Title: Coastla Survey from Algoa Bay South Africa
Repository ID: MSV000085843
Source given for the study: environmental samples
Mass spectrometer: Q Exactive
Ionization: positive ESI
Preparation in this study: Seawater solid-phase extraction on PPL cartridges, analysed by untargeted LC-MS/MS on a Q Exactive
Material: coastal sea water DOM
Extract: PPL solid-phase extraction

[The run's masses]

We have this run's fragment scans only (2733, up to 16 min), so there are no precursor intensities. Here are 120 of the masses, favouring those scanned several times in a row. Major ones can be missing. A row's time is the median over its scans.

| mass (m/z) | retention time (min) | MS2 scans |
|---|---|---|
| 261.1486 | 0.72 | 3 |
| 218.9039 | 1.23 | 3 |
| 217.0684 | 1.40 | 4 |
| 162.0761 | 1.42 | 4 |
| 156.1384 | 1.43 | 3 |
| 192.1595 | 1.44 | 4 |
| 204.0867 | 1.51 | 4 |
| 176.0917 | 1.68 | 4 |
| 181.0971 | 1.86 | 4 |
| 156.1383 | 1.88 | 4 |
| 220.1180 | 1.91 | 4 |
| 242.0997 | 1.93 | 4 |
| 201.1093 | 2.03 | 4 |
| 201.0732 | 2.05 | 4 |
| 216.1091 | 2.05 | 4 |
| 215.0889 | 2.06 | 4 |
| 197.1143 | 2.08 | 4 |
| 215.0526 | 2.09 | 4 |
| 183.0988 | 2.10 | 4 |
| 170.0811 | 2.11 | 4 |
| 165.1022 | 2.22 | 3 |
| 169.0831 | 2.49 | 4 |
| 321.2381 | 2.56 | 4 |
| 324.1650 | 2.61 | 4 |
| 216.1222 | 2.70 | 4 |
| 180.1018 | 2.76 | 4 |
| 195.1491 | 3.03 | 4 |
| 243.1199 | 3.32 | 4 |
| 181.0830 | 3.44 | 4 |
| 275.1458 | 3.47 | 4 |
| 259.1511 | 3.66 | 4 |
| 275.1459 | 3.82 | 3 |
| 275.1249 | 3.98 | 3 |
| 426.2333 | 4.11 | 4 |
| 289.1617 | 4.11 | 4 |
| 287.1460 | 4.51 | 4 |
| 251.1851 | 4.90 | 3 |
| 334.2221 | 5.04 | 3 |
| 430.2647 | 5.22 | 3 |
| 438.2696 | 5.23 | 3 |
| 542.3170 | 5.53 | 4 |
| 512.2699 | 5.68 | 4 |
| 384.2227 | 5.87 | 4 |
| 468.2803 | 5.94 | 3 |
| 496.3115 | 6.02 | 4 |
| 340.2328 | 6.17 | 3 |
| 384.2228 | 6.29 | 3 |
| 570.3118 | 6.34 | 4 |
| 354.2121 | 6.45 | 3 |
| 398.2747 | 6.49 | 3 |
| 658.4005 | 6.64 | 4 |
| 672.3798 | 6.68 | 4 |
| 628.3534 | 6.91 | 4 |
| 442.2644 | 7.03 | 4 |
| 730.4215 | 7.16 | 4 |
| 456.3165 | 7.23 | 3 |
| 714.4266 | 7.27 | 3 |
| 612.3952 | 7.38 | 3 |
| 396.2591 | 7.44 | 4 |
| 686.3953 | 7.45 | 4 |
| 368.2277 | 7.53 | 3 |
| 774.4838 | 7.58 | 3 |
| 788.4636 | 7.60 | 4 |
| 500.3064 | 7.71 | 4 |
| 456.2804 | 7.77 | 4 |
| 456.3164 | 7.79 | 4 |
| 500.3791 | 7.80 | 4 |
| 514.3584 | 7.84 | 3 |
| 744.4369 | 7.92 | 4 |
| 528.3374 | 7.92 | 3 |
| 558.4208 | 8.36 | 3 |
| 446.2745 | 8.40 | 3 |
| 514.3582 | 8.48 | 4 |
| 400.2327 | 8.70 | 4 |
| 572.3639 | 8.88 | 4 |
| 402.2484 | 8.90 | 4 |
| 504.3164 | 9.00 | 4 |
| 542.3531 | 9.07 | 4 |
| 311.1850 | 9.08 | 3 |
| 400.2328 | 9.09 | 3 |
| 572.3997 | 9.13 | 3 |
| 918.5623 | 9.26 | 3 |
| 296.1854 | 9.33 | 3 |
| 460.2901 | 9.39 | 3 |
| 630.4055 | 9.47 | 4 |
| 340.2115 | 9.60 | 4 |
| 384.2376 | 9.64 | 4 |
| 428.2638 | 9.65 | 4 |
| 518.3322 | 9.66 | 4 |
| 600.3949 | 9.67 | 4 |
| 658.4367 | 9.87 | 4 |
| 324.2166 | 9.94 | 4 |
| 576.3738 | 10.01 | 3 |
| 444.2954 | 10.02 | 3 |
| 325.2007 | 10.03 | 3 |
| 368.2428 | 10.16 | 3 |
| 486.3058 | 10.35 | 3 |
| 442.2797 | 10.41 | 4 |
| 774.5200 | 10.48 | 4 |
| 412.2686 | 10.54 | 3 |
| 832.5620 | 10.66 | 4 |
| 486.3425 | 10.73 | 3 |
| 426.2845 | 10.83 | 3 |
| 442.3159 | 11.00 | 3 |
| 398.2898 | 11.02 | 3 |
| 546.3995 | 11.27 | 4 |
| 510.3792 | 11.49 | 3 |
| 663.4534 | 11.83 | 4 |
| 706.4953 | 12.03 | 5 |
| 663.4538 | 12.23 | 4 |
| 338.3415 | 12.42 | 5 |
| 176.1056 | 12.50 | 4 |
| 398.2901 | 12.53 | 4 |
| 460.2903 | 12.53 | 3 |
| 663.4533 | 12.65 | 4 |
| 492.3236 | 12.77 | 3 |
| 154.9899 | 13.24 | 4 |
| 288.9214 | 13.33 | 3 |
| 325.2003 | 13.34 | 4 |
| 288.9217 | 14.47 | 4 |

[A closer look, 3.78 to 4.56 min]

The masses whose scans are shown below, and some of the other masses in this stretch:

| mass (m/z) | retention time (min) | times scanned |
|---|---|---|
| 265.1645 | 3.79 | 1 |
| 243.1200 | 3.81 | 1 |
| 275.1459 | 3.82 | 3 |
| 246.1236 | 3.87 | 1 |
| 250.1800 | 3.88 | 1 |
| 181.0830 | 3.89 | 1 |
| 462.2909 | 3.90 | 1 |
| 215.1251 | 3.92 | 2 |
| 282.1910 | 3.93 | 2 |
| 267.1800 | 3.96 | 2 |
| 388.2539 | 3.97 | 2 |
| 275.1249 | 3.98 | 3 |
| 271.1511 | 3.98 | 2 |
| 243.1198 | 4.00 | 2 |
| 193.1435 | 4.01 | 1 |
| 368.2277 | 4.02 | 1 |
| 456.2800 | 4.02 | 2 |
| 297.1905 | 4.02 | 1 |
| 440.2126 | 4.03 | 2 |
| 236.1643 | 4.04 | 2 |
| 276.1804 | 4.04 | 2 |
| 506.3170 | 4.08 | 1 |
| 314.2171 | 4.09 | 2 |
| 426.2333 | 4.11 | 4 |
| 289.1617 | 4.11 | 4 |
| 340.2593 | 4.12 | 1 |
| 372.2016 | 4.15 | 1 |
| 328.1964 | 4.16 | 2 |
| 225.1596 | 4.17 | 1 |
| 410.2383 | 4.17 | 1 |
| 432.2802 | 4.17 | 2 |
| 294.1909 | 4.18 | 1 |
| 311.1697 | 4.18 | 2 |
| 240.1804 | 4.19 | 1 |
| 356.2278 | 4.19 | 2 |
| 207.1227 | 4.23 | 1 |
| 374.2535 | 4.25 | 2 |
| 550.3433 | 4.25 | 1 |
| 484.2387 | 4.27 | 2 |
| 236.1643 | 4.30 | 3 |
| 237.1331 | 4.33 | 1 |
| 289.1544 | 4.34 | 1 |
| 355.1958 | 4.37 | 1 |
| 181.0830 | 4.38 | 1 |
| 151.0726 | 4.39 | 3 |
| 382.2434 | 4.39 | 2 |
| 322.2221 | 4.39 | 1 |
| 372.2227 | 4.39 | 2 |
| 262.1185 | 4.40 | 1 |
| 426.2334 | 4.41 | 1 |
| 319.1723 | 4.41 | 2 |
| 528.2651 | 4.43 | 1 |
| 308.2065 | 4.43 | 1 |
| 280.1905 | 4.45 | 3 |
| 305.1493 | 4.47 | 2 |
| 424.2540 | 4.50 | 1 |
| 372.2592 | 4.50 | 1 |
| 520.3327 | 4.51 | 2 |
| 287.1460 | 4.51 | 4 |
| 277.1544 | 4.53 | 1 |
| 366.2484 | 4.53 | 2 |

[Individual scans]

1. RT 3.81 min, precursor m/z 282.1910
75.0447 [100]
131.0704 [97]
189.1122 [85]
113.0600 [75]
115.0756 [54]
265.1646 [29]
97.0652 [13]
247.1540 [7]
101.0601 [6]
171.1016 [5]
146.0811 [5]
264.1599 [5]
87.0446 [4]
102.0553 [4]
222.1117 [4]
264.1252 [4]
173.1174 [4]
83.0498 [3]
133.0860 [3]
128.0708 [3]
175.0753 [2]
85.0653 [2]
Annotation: Likely formula C12H24O6 ([M+NH4]+, ion C12H28NO6+). Confidence 0.99.
Annotated peaks: m/z 265.1646 C12H25O6+ loss of NH3 | m/z 247.1540 C12H23O5+ loss of H2O + NH3 | m/z 189.1122 C9H17O4+ | m/z 171.1016 C9H15O3+ | m/z 131.0704 C6H11O3+ | m/z 115.0756 C6H11O2+ | m/z 113.0600 C6H9O2+ | m/z 101.0601 C5H9O2+ | m/z 97.0652 C6H9O+ | m/z 87.0446 C4H7O2+ | m/z 75.0447 C3H7O2+

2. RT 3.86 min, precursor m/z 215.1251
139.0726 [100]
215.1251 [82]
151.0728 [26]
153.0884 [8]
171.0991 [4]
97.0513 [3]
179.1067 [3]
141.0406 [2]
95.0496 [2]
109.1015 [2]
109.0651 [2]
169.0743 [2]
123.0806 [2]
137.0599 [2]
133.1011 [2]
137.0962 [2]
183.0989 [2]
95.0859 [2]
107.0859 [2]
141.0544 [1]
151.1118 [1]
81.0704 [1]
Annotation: Tentatively 2-N,4-N-bis(methoxymethyl)-1,3,5-triazine-2,4,6-triamine, COCNc1nc(N)nc(NCOC)n1 or a related isomer (C7H14N6O2, [M+H]+). Confidence 0.51.

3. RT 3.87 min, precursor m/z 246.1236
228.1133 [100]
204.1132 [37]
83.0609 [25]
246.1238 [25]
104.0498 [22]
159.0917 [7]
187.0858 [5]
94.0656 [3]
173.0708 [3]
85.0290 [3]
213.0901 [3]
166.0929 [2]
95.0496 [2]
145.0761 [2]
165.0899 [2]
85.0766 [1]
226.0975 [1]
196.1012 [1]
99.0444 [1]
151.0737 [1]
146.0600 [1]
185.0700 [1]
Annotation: 4-Acetamidoantipyrine, C13H15N3O2, [M+H]+, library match (level 2). SMILES CC(=O)Nc1c(C)n(C)n(-c2ccccc2)c1=O. Compound class: Organoheterocyclic compounds > Azoles.
Annotated peaks: m/z 246.1238 C13H16N3O2+ precursor | m/z 228.1133 C13H14N3O+ loss of H2O | m/z 204.1132 C11H14N3O+ loss of C2H2O | m/z 187.0858 C11H11N2O+ loss of C2H5NO | m/z 173.0708 C10H9N2O+ loss of C3H7NO | m/z 159.0917 C10H11N2+ loss of C3H5NO2 | m/z 145.0761 C9H9N2+ loss of C4H7NO2 | m/z 104.0498 C7H6N+ loss of C6H10N2O2 | m/z 94.0656 C6H8N+ loss of C7H8N2O2 | m/z 83.0609 C4H7N2+ loss of C9H9NO2

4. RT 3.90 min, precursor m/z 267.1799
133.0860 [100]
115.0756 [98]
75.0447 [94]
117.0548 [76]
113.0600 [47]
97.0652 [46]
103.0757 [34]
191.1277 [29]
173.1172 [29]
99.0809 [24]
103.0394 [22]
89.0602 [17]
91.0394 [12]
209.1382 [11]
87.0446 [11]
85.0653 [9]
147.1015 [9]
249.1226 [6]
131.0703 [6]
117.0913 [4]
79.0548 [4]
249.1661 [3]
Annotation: The ion is C12H27O6+. Confidence 0.96.
Annotated peaks: m/z 209.1382 C9H21O5+ loss of C3H6O | m/z 191.1277 C9H19O4+ loss of C3H8O2 | m/z 173.1172 C9H17O3+ | m/z 147.1015 C7H15O3+ loss of C5H12O3 | m/z 133.0860 C6H13O3+ loss of C6H14O3 | m/z 131.0703 C6H11O3+ | m/z 117.0913 C6H13O2+ loss of C6H14O4 | m/z 117.0548 C5H9O3+ | m/z 115.0756 C6H11O2+ | m/z 113.0600 C6H9O2+ | m/z 103.0757 C5H11O2+ loss of C7H16O4 | m/z 103.0394 C4H7O3+ | m/z 99.0809 C6H11O+ | m/z 97.0652 C6H9O+ | m/z 91.0394 C3H7O3+ loss of C9H20O3 | m/z 89.0602 C4H9O2+ loss of C8H18O4 | m/z 87.0446 C4H7O2+ | m/z 85.0653 C5H9O+ | m/z 75.0447 C3H7O2+ loss of C9H20O4

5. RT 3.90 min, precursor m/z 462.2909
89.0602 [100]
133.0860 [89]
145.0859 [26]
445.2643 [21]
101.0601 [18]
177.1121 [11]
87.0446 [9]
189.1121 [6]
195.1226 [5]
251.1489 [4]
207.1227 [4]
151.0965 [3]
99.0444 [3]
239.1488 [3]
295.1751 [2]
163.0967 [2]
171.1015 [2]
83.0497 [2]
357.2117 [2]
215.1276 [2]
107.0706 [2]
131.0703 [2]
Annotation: Likely formula C19H40O11 ([M+NH4]+, ion C19H44NO11+). Confidence 0.98. Likely class: Glycerolipids.
Possible structures for C19H40O11 [M+NH4]+ (probability): 6% OCCOCCOCCOCCOCC(O)COCCOCCOCCOCCO (in silico) | 5% OCCOCCOCCOCCOCCOCC(O)COCCOCCOCCO (in silico) | 89% something else
Annotated peaks: m/z 445.2643 C19H41O11+ loss of NH3 | m/z 251.1489 C11H23O6+ | m/z 195.1226 C8H19O5+ | m/z 189.1121 C9H17O4+ | m/z 177.1121 C8H17O4+ | m/z 145.0859 C7H13O3+ | m/z 133.0860 C6H13O3+ | m/z 101.0601 C5H9O2+ | m/z 89.0602 C4H9O2+ | m/z 87.0446 C4H7O2+

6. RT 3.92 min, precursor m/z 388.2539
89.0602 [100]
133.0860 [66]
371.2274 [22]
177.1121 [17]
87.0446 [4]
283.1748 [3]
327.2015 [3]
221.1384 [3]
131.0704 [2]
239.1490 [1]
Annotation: Octaethylene glycol, OCCOCCOCCOCCOCCOCCOCCOCCO; C16H34O9, [M+NH4]+. No standard was run. Confidence 0.91. Likely class: Organooxygen compounds.
Possible structures for C16H34O9 [M+NH4]+ (probability): 91% Octaethylene glycol, OCCOCCOCCOCCOCCOCCOCCOCCO | 9% something else
Annotated peaks: m/z 371.2274 C16H35O9+ loss of NH3 | m/z 177.1121 C8H17O4+ | m/z 133.0860 C6H13O3+ | m/z 89.0602 C4H9O2+ | m/z 87.0446 C4H7O2+

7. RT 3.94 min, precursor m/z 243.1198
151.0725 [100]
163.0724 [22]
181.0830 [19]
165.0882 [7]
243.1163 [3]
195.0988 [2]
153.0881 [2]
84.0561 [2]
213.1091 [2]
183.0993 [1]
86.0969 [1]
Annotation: Tentative composition C8H15N6O3+. Confidence 0.61.
Annotated peaks: m/z 181.0830 C6H9N6O+ loss of C2H6O2 | m/z 165.0882 C6H9N6+ loss of C2H6O3 | m/z 163.0724 C6H7N6+

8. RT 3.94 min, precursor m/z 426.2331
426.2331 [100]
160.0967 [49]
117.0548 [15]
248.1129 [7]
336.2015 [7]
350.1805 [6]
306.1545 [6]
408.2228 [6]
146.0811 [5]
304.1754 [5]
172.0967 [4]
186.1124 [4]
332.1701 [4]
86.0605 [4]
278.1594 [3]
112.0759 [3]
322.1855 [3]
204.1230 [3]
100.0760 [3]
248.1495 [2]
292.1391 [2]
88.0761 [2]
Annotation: Tentative composition C18H36NO10+. Confidence 0.75.
Annotated peaks: m/z 426.2331 C18H36NO10+ precursor | m/z 408.2228 C18H34NO9+ loss of H2O | m/z 350.1805 C15H28NO8+ loss of C3H8O2 | m/z 336.2015 C15H30NO7+ loss of C3H6O3 | m/z 332.1701 C15H26NO7+ | m/z 322.1855 C14H28NO7+ loss of C4H8O3 | m/z 306.1545 C13H24NO7+ loss of C5H12O3 | m/z 304.1754 C14H26NO6+ loss of C4H10O4 | m/z 292.1391 C12H22NO7+ loss of C6H14O3 | m/z 278.1594 C12H24NO6+ loss of C6H12O4 | m/z 248.1495 C11H22NO5+ loss of C7H14O5 | m/z 248.1129 C10H18NO6+ loss of C8H18O4 | m/z 204.1230 C9H18NO4+ | m/z 186.1124 C9H16NO3+ | m/z 172.0967 C8H14NO3+ | m/z 160.0967 C7H14NO3+ | m/z 146.0811 C6H12NO3+ | m/z 117.0548 C5H9O3+ | m/z 112.0759 C6H10NO+ | m/z 100.0760 C5H10NO+ | m/z 88.0761 C4H10NO+ | m/z 86.0605 C4H8NO+

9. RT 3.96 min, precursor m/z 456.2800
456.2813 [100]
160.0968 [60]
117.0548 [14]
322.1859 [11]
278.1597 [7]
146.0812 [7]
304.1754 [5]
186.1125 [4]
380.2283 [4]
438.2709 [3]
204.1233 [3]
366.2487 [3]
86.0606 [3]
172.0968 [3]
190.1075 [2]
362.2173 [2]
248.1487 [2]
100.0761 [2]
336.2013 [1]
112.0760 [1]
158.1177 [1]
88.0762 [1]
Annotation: Tentative composition C20H42NO10+. Confidence 0.80.
Annotated peaks: m/z 456.2813 C20H42NO10+ precursor | m/z 438.2709 C20H40NO9+ loss of H2O | m/z 380.2283 C17H34NO8+ loss of C3H8O2 | m/z 366.2487 C17H36NO7+ loss of C3H6O3 | m/z 322.1859 C14H28NO7+ loss of C6H14O3 | m/z 278.1597 C12H24NO6+ loss of C8H18O4 | m/z 204.1233 C9H18NO4+ | m/z 186.1125 C9H16NO3+ | m/z 172.0968 C8H14NO3+ | m/z 160.0968 C7H14NO3+ | m/z 146.0812 C6H12NO3+ | m/z 117.0548 C5H9O3+ | m/z 86.0606 C4H8NO+

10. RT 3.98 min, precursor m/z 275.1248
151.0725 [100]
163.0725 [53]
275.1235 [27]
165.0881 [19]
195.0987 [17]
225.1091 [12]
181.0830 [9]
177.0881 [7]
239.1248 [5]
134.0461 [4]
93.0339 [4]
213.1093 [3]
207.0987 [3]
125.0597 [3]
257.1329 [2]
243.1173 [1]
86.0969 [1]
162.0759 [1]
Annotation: Tentative composition C14H20NaO4+. This ion alone may not settle the call. Confidence 0.56.
Annotated peaks: m/z 275.1235 C14H20NaO4+ precursor | m/z 225.1091 C10H18NaO4+ loss of C4H2 | m/z 195.0987 C9H16NaO3+ loss of C5H4O | m/z 181.0830 C8H14NaO3+ loss of C6H6O | m/z 177.0881 C9H14NaO2+ loss of C5H6O2 | m/z 165.0881 C8H14NaO2+ loss of C6H6O2 | m/z 163.0725 C8H12NaO2+ loss of C6H8O2 | m/z 151.0725 C7H12NaO2+ loss of C7H8O2

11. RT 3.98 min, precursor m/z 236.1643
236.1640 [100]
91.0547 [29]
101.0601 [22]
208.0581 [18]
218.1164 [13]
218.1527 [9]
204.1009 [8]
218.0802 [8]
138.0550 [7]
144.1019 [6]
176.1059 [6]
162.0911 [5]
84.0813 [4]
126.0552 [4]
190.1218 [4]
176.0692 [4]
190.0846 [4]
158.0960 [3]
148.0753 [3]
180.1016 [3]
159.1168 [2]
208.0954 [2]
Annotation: The ion is C14H22NO2+. Confidence 1.00.
Possible structures for C14H21NO2 [M+H]+ (probability): 9% 5-(1-phenylpropan-2-ylamino)pentanoic acid, CC(Cc1ccccc1)NCCCCC(=O)O | 4% 3-methyl-2-(1-phenylpropan-2-ylamino)butanoic acid, CC(Cc1ccccc1)NC(C(=O)O)C(C)C | 87% something else
Annotated peaks: m/z 236.1640 C14H22NO2+ precursor | m/z 190.1218 C12H16NO+ loss of C2H6O | m/z 180.1016 C10H14NO2+ loss of C4H8 | m/z 162.0911 C10H12NO+ loss of C4H10O | m/z 159.1168 C12H15+ loss of C2H7NO2 | m/z 158.0960 C11H12N+ | m/z 148.0753 C9H10NO+ loss of C5H12O | m/z 144.1019 C7H14NO2+ loss of C7H8 | m/z 138.0550 C7H8NO2+ loss of C7H14 | m/z 126.0552 C6H8NO2+ loss of C8H14 | m/z 101.0601 C5H9O2+ loss of C9H13N | m/z 91.0547 C7H7+ loss of C7H15NO2 | m/z 84.0813 C5H10N+ loss of C9H12O2

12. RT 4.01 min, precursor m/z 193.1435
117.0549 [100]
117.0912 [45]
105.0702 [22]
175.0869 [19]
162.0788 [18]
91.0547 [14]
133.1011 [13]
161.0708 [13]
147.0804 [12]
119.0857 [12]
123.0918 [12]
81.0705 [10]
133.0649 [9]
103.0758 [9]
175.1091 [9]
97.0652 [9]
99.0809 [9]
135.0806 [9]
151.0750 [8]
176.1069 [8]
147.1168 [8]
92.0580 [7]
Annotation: Fragments with one fitting formula: 123.0918 C7H11N2+, 117.0912 C6H13O2+, 103.0758 C5H11O2+. Tentative formulas, best first: C9H21O4+, score 0.33. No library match.

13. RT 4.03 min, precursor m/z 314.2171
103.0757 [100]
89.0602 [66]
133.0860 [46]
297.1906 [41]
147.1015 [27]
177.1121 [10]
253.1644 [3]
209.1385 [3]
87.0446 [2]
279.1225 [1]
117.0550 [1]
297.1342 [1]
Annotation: Likely hexaethylene glycol monomethyl ether, COCCOCCOCCOCCOCCOCCO (C13H28O7, [M+NH4]+). Confidence 0.80. Likely class: Organooxygen compounds.
Possible structures for C13H28O7 [M+NH4]+ (probability): 80% hexaethylene glycol monomethyl ether, COCCOCCOCCOCCOCCOCCO | 20% something else
Annotated peaks: m/z 297.1906 C13H29O7+ loss of NH3 | m/z 147.1015 C7H15O3+ | m/z 133.0860 C6H13O3+ | m/z 103.0757 C5H11O2+ | m/z 89.0602 C4H9O2+

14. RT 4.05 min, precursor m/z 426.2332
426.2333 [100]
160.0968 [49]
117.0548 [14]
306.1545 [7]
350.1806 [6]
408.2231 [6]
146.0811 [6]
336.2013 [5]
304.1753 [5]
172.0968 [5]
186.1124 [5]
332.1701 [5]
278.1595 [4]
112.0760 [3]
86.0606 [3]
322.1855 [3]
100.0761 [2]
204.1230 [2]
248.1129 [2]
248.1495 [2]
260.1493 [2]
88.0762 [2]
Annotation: Tentative composition C18H36NO10+. Confidence 0.75.
Annotated peaks: m/z 426.2333 C18H36NO10+ precursor | m/z 408.2231 C18H34NO9+ loss of H2O | m/z 350.1806 C15H28NO8+ loss of C3H8O2 | m/z 336.2013 C15H30NO7+ loss of C3H6O3 | m/z 332.1701 C15H26NO7+ | m/z 322.1855 C14H28NO7+ loss of C4H8O3 | m/z 306.1545 C13H24NO7+ loss of C5H12O3 | m/z 304.1753 C14H26NO6+ loss of C4H10O4 | m/z 278.1595 C12H24NO6+ loss of C6H12O4 | m/z 248.1129 C10H18NO6+ loss of C8H18O4 | m/z 204.1230 C9H18NO4+ | m/z 186.1124 C9H16NO3+ | m/z 172.0968 C8H14NO3+ | m/z 160.0968 C7H14NO3+ | m/z 146.0811 C6H12NO3+ | m/z 117.0548 C5H9O3+ | m/z 112.0760 C6H10NO+ | m/z 100.0761 C5H10NO+ | m/z 86.0606 C4H8NO+

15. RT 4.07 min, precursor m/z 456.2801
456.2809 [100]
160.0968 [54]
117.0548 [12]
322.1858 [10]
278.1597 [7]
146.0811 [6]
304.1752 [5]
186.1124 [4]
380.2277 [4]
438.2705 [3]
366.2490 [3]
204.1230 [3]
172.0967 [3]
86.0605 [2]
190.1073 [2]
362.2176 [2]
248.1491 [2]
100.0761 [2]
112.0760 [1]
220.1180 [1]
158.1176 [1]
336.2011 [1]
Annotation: Tentative composition C20H42NO10+. Confidence 0.80.
Annotated peaks: m/z 456.2809 C20H42NO10+ precursor | m/z 438.2705 C20H40NO9+ loss of H2O | m/z 380.2277 C17H34NO8+ loss of C3H8O2 | m/z 366.2490 C17H36NO7+ loss of C3H6O3 | m/z 322.1858 C14H28NO7+ loss of C6H14O3 | m/z 278.1597 C12H24NO6+ loss of C8H18O4 | m/z 204.1230 C9H18NO4+ | m/z 190.1073 C8H16NO4+ | m/z 186.1124 C9H16NO3+ | m/z 172.0967 C8H14NO3+ | m/z 160.0968 C7H14NO3+ | m/z 146.0811 C6H12NO3+ | m/z 117.0548 C5H9O3+ | m/z 86.0605 C4H8NO+

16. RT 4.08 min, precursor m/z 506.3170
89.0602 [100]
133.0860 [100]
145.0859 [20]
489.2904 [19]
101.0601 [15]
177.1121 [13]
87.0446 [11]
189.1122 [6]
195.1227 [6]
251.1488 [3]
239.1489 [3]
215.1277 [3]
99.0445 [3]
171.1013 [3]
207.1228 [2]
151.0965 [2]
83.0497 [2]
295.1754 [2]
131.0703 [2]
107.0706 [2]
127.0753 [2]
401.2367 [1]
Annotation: Likely formula C21H44O12 ([M+NH4]+, ion C21H48NO12+). Confidence 0.99.
Possible structures for C21H44O12 [M+NH4]+ (probability): 6% OCCOCCOCCOCCOCCOCC(O)COCCOCCOCCOCCO (in silico) | 6% OCCOCCOCCOCCOCCOCCOCC(O)COCCOCCOCCO (in silico) | 88% something else
Annotated peaks: m/z 489.2904 C21H45O12+ loss of NH3 | m/z 195.1227 C8H19O5+ | m/z 189.1122 C9H17O4+ | m/z 177.1121 C8H17O4+ | m/z 145.0859 C7H13O3+ | m/z 133.0860 C6H13O3+ | m/z 101.0601 C5H9O2+ | m/z 89.0602 C4H9O2+ | m/z 87.0446 C4H7O2+

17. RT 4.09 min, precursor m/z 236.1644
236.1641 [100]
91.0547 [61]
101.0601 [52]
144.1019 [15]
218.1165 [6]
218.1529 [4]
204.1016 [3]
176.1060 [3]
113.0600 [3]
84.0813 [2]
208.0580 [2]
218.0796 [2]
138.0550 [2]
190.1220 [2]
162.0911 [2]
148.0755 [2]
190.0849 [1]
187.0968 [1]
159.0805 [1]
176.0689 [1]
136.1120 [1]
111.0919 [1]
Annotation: The ion is C14H22NO2+. Confidence 0.99.
Possible structures (probability): 24% benzyl-(4-methoxy-4-oxobutyl)-dimethylazanium, COC(=O)CCC[N+](C)(C)Cc1ccccc1 as [M]+ | 5% 5-(1-phenylpropan-2-ylamino)pentanoic acid, CC(Cc1ccccc1)NCCCCC(=O)O as [M+H]+ | 71% something else
Annotated peaks: m/z 236.1641 C14H22NO2+ precursor | m/z 144.1019 C7H14NO2+ loss of C7H8 | m/z 113.0600 C6H9O2+ loss of C8H13N | m/z 101.0601 C5H9O2+ loss of C9H13N | m/z 91.0547 C7H7+ loss of C7H15NO2

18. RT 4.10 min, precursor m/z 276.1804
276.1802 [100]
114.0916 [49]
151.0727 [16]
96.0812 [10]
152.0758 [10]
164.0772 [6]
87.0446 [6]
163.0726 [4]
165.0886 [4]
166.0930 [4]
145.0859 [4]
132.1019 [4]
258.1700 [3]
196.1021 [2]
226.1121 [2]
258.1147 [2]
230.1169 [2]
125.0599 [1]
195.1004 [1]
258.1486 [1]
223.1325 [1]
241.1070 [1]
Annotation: Tentative composition C13H26NO5+. Confidence 0.67.
Annotated peaks: m/z 276.1802 C13H26NO5+ precursor | m/z 258.1700 C13H24NO4+ loss of H2O | m/z 145.0859 C7H13O3+ loss of C6H13NO2 | m/z 132.1019 C6H14NO2+ loss of C7H12O3 | m/z 114.0916 C6H12NO+ loss of C7H14O4 | m/z 96.0812 C6H10N+ loss of C7H16O5 | m/z 87.0446 C4H7O2+ loss of C9H19NO3

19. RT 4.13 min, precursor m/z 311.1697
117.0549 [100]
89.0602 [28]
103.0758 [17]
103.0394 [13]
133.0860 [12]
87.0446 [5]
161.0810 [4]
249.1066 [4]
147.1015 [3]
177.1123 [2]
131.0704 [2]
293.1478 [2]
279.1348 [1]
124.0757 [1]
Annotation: The ion is C13H27O8+. Confidence 1.00. Likely class: Carboxylic acids and derivatives.
Annotated peaks: m/z 133.0860 C6H13O3+ loss of C7H14O5 | m/z 117.0549 C5H9O3+ loss of C8H18O5 | m/z 103.0758 C5H11O2+ | m/z 103.0394 C4H7O3+ | m/z 89.0602 C4H9O2+ | m/z 87.0446 C4H7O2+

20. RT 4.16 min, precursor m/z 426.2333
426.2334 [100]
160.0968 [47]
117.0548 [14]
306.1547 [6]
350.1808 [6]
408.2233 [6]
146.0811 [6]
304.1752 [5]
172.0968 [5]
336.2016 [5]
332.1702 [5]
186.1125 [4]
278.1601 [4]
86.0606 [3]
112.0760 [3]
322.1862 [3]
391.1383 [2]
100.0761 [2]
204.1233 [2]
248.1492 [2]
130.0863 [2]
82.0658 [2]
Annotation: Tentative composition C18H36NO10+. Confidence 0.75.
Annotated peaks: m/z 426.2334 C18H36NO10+ precursor | m/z 408.2233 C18H34NO9+ loss of H2O | m/z 350.1808 C15H28NO8+ loss of C3H8O2 | m/z 336.2016 C15H30NO7+ loss of C3H6O3 | m/z 332.1702 C15H26NO7+ | m/z 322.1862 C14H28NO7+ loss of C4H8O3 | m/z 306.1547 C13H24NO7+ loss of C5H12O3 | m/z 304.1752 C14H26NO6+ loss of C4H10O4 | m/z 278.1601 C12H24NO6+ loss of C6H12O4 | m/z 204.1233 C9H18NO4+ | m/z 186.1125 C9H16NO3+ | m/z 172.0968 C8H14NO3+ | m/z 160.0968 C7H14NO3+ | m/z 146.0811 C6H12NO3+ | m/z 117.0548 C5H9O3+ | m/z 112.0760 C6H10NO+ | m/z 100.0761 C5H10NO+ | m/z 86.0606 C4H8NO+

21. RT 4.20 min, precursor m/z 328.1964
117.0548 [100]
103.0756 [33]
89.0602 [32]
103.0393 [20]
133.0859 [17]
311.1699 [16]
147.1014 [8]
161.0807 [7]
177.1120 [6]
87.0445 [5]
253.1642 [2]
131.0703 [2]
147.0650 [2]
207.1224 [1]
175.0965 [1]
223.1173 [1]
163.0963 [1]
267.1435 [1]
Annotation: Likely COC(=O)COCCOCCOCCOCCOCCO (C13H26O8, [M+NH4]+). Confidence 0.72. Likely class: Carboxylic acids and derivatives.
Possible structures for C13H26O8 [M+NH4]+ (probability): 72% COC(=O)COCCOCCOCCOCCOCCO | 28% something else
Annotated peaks: m/z 311.1699 C13H27O8+ loss of NH3 | m/z 177.1120 C8H17O4+ loss of C5H13NO4 | m/z 161.0807 C7H13O4+ | m/z 147.1014 C7H15O3+ loss of C6H15NO5 | m/z 133.0859 C6H13O3+ loss of C7H17NO5 | m/z 117.0548 C5H9O3+ | m/z 103.0756 C5H11O2+ | m/z 103.0393 C4H7O3+ | m/z 89.0602 C4H9O2+ | m/z 87.0445 C4H7O2+

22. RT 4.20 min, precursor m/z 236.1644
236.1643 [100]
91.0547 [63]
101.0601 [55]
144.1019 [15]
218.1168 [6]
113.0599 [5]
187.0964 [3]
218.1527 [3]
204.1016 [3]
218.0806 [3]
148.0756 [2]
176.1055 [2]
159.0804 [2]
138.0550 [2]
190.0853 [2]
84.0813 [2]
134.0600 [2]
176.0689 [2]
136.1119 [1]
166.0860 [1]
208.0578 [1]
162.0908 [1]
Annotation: The ion is C14H22NO2+. Confidence 0.99.
Possible structures (probability): 24% benzyl-(4-methoxy-4-oxobutyl)-dimethylazanium, COC(=O)CCC[N+](C)(C)Cc1ccccc1 as [M]+ | 5% 5-(1-phenylpropan-2-ylamino)pentanoic acid, CC(Cc1ccccc1)NCCCCC(=O)O as [M+H]+ | 71% something else
Annotated peaks: m/z 236.1643 C14H22NO2+ precursor | m/z 144.1019 C7H14NO2+ loss of C7H8 | m/z 113.0599 C6H9O2+ loss of C8H13N | m/z 101.0601 C5H9O2+ loss of C9H13N | m/z 91.0547 C7H7+ loss of C7H15NO2

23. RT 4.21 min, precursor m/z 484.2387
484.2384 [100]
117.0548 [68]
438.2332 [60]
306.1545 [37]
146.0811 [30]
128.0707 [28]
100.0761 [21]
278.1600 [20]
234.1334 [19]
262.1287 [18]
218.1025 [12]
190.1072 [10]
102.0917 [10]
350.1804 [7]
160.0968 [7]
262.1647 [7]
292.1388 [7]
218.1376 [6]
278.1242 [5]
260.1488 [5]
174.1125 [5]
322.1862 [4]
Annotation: Likely formula C20H37NO12 ([M+H]+, ion C20H38NO12+). Confidence 0.96. Likely class: Carboxylic acids and derivatives.
Annotated peaks: m/z 484.2384 C20H38NO12+ precursor | m/z 438.2332 C19H36NO10+ loss of CH2O2 | m/z 350.1804 C15H28NO8+ loss of C5H10O4 | m/z 322.1862 C14H28NO7+ loss of C6H10O5 | m/z 306.1545 C13H24NO7+ loss of C7H14O5 | m/z 292.1388 C12H22NO7+ loss of C8H16O5 | m/z 278.1600 C12H24NO6+ | m/z 278.1242 C11H20NO7+ | m/z 262.1647 C12H24NO5+ | m/z 262.1287 C11H20NO6+ | m/z 260.1488 C12H22NO5+ | m/z 234.1334 C10H20NO5+ | m/z 218.1025 C9H16NO5+ | m/z 190.1072 C8H16NO4+ | m/z 174.1125 C8H16NO3+ | m/z 160.0968 C7H14NO3+ | m/z 146.0811 C6H12NO3+ | m/z 128.0707 C6H10NO2+ | m/z 117.0548 C5H9O3+ | m/z 102.0917 C5H12NO+ | m/z 100.0761 C5H10NO+

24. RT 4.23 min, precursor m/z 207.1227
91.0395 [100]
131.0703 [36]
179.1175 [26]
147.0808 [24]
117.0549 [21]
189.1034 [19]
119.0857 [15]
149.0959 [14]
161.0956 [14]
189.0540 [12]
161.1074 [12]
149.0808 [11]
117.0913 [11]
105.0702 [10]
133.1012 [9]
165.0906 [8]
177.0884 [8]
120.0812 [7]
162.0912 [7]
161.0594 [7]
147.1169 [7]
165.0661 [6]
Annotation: Fragments with one fitting formula: 161.1074 C10H13N2+, 149.0808 C6H13O4+, 131.0703 C6H11O3+, 120.0812 C8H10N+, 117.0913 C6H13O2+, 117.0549 C5H9O3+. Formula: undetermined. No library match.

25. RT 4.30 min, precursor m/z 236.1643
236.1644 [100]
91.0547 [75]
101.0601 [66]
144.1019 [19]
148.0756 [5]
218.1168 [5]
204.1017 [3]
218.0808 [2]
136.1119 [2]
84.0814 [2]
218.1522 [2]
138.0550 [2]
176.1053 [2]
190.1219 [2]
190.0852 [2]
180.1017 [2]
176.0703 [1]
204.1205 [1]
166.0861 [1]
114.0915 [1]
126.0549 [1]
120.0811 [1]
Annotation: The ion is C14H22NO2+. Confidence 0.99.
Possible structures (probability): 24% benzyl-(4-methoxy-4-oxobutyl)-dimethylazanium, COC(=O)CCC[N+](C)(C)Cc1ccccc1 as [M]+ | 5% 5-(1-phenylpropan-2-ylamino)pentanoic acid, CC(Cc1ccccc1)NCCCCC(=O)O as [M+H]+ | 71% something else
Annotated peaks: m/z 236.1644 C14H22NO2+ precursor | m/z 148.0756 C9H10NO+ loss of C5H12O | m/z 144.1019 C7H14NO2+ loss of C7H8 | m/z 101.0601 C5H9O2+ loss of C9H13N | m/z 91.0547 C7H7+ loss of C7H15NO2

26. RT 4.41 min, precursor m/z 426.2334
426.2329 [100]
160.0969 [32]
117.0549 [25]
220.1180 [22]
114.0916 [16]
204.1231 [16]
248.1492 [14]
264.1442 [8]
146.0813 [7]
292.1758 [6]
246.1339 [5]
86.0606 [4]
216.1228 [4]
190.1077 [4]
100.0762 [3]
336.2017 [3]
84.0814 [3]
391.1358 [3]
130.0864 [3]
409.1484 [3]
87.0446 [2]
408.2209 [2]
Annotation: Precursor ion composition C18H36NO10+; no structure assigned.
Annotated peaks: m/z 426.2329 C18H36NO10+ precursor | m/z 336.2017 C15H30NO7+ loss of C3H6O3 | m/z 292.1758 C13H26NO6+ loss of C5H10O4 | m/z 264.1442 C11H22NO6+ loss of C7H14O4 | m/z 248.1492 C11H22NO5+ loss of C7H14O5 | m/z 246.1339 C11H20NO5+ loss of C7H16O5 | m/z 220.1180 C9H18NO5+ | m/z 216.1228 C10H18NO4+ | m/z 204.1231 C9H18NO4+ | m/z 190.1077 C8H16NO4+ | m/z 160.0969 C7H14NO3+ | m/z 117.0549 C5H9O3+ | m/z 87.0446 C4H7O2+

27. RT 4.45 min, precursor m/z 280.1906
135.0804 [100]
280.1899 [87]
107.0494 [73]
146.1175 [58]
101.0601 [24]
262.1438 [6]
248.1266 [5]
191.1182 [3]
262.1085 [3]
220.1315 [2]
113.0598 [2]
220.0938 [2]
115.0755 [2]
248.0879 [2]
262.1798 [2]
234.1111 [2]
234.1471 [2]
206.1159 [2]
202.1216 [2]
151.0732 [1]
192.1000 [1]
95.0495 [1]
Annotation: Likely formula C16H25NO3 ([M+H]+, ion C16H26NO3+). Confidence 0.91.
Annotated peaks: m/z 280.1899 C16H26NO3+ precursor | m/z 146.1175 C7H16NO2+ loss of C9H10O | m/z 135.0804 C9H11O+ loss of C7H15NO2 | m/z 107.0494 C7H7O+ loss of C9H19NO2 | m/z 101.0601 C5H9O2+ loss of C11H17NO

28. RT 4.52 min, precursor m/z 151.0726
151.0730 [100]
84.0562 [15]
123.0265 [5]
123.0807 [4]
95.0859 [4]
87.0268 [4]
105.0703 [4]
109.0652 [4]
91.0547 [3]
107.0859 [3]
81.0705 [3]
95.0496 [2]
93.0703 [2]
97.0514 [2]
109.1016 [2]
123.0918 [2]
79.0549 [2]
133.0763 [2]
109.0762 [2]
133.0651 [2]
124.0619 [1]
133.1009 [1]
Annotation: Tentative composition C7H12NaO2+. Possibly formed in the source. Confidence 0.85.
Annotated peaks: m/z 151.0730 C7H12NaO2+ precursor | m/z 109.0652 C7H9O+ | m/z 95.0496 C6H7O+ | m/z 93.0703 C7H9+ | m/z 91.0547 C7H7+ | m/z 81.0705 C6H9+ loss of CH3NaO2 | m/z 79.0549 C6H7+

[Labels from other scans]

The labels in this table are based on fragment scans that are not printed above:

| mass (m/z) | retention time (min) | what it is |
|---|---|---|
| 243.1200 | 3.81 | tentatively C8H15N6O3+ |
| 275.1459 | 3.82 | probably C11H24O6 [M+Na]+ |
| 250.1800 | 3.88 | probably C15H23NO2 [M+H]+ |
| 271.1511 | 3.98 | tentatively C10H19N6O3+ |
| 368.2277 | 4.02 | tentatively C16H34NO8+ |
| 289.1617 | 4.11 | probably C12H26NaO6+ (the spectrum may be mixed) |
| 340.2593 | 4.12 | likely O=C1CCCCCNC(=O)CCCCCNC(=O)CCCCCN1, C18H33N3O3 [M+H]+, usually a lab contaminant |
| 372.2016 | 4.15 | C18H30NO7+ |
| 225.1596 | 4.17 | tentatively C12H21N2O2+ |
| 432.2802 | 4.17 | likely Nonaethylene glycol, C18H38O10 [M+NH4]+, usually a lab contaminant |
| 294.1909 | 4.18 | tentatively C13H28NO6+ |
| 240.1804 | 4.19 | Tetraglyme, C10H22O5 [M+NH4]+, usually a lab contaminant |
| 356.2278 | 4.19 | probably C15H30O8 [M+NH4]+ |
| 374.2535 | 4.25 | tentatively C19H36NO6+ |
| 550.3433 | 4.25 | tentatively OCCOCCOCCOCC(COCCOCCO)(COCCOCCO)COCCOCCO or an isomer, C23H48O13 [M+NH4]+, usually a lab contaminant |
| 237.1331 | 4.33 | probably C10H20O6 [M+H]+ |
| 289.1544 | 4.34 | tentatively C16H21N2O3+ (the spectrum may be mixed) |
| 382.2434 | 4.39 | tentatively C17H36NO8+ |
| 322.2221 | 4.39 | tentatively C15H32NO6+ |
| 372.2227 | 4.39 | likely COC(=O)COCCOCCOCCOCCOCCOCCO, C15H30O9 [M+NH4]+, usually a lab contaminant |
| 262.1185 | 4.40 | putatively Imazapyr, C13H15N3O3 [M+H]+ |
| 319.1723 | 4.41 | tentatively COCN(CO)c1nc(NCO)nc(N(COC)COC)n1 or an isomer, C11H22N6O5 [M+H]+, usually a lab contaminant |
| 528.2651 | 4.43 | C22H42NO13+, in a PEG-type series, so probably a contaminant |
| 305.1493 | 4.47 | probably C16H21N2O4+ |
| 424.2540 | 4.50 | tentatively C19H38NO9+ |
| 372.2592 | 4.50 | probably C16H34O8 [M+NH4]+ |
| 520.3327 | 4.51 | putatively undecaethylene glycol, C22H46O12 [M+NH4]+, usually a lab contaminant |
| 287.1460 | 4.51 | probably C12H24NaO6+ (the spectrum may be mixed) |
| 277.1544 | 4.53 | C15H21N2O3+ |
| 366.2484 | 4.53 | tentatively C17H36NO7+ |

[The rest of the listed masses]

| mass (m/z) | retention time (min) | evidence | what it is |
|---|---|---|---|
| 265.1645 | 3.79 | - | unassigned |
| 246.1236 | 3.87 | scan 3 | putatively 4-Acetamidoantipyrine, C13H15N3O2 [M+H]+ |
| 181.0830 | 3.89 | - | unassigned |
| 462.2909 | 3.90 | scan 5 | probably C19H40O11 [M+NH4]+ |
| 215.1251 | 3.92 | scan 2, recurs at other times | tentatively 2-N,4-N-bis(methoxymethyl)-1,3,5-triazine-2,4,6-triamine or an isomer, C7H14N6O2 [M+H]+, usually a lab contaminant (perhaps background, or a peak's tail) |
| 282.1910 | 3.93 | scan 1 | probably C12H24O6 [M+NH4]+ |
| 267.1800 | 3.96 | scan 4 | C12H27O6+ |
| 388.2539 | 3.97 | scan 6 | Octaethylene glycol, C16H34O9 [M+NH4]+, usually a lab contaminant |
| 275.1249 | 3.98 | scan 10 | tentatively C14H20NaO4+ |
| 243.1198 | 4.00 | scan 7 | tentatively C8H15N6O3+ |
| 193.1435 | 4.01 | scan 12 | unassigned |
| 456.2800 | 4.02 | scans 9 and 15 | tentatively C20H42NO10+ |
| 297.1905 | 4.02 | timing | probably [M+H]+ of the molecule that gives 314.2171 (likely hexaethylene glycol monomethyl ether), usually a lab contaminant |
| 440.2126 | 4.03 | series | probably a PEG-type polymer or detergent, one of a series 44.026 Da apart in neutral mass |
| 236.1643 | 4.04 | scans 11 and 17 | C14H22NO2+ |
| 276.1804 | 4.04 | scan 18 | tentatively C13H26NO5+ |
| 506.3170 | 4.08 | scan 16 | probably C21H44O12 [M+NH4]+ |
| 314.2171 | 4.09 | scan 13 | likely hexaethylene glycol monomethyl ether, C13H28O7 [M+NH4]+, usually a lab contaminant |
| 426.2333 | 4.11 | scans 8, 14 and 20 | tentatively C18H36NO10+ |
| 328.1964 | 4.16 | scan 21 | likely COC(=O)COCCOCCOCCOCCOCCO, C13H26O8 [M+NH4]+, usually a lab contaminant |
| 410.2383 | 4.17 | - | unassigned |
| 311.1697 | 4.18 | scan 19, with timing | probably [M+H]+ of the molecule that gives 328.1964 (likely COC(=O)COCCOCCOCCOCCOCCO), usually a lab contaminant |
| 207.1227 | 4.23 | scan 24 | unassigned |
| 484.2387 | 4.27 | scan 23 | probably C20H37NO12 [M+H]+, in a PEG-type series, so probably a contaminant |
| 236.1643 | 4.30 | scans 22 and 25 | C14H22NO2+ |
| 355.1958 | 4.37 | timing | probably [M+H]+ of the molecule that gives 372.2227 (likely COC(=O)COCCOCCOCCOCCOCCOCCO), usually a lab contaminant |
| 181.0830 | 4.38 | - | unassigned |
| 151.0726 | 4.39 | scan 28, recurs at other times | tentatively C7H12NaO2+ (perhaps background, or a peak's tail) |
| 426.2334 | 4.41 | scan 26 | C18H36NO10+ |
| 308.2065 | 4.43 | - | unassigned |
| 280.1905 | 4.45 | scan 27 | probably C16H25NO3 [M+H]+ |

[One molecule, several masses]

- At 4.09 min, 2 masses probably come from one molecule, likely hexaethylene glycol monomethyl ether (C13H28O7), usually a lab contaminant: 314.2171 [M+NH4]+ and 297.1905 [M+H]+.
- At 4.16 min, 2 masses probably come from one molecule, likely COC(=O)COCCOCCOCCOCCOCCO (C13H26O8), usually a lab contaminant: 328.1964 [M+NH4]+ and 311.1697 [M+H]+.
- At 4.39 min, 2 masses probably come from one molecule, likely COC(=O)COCCOCCOCCOCCOCCOCCO (C15H30O9), usually a lab contaminant: 372.2227 [M+NH4]+ and 355.1958 [M+H]+.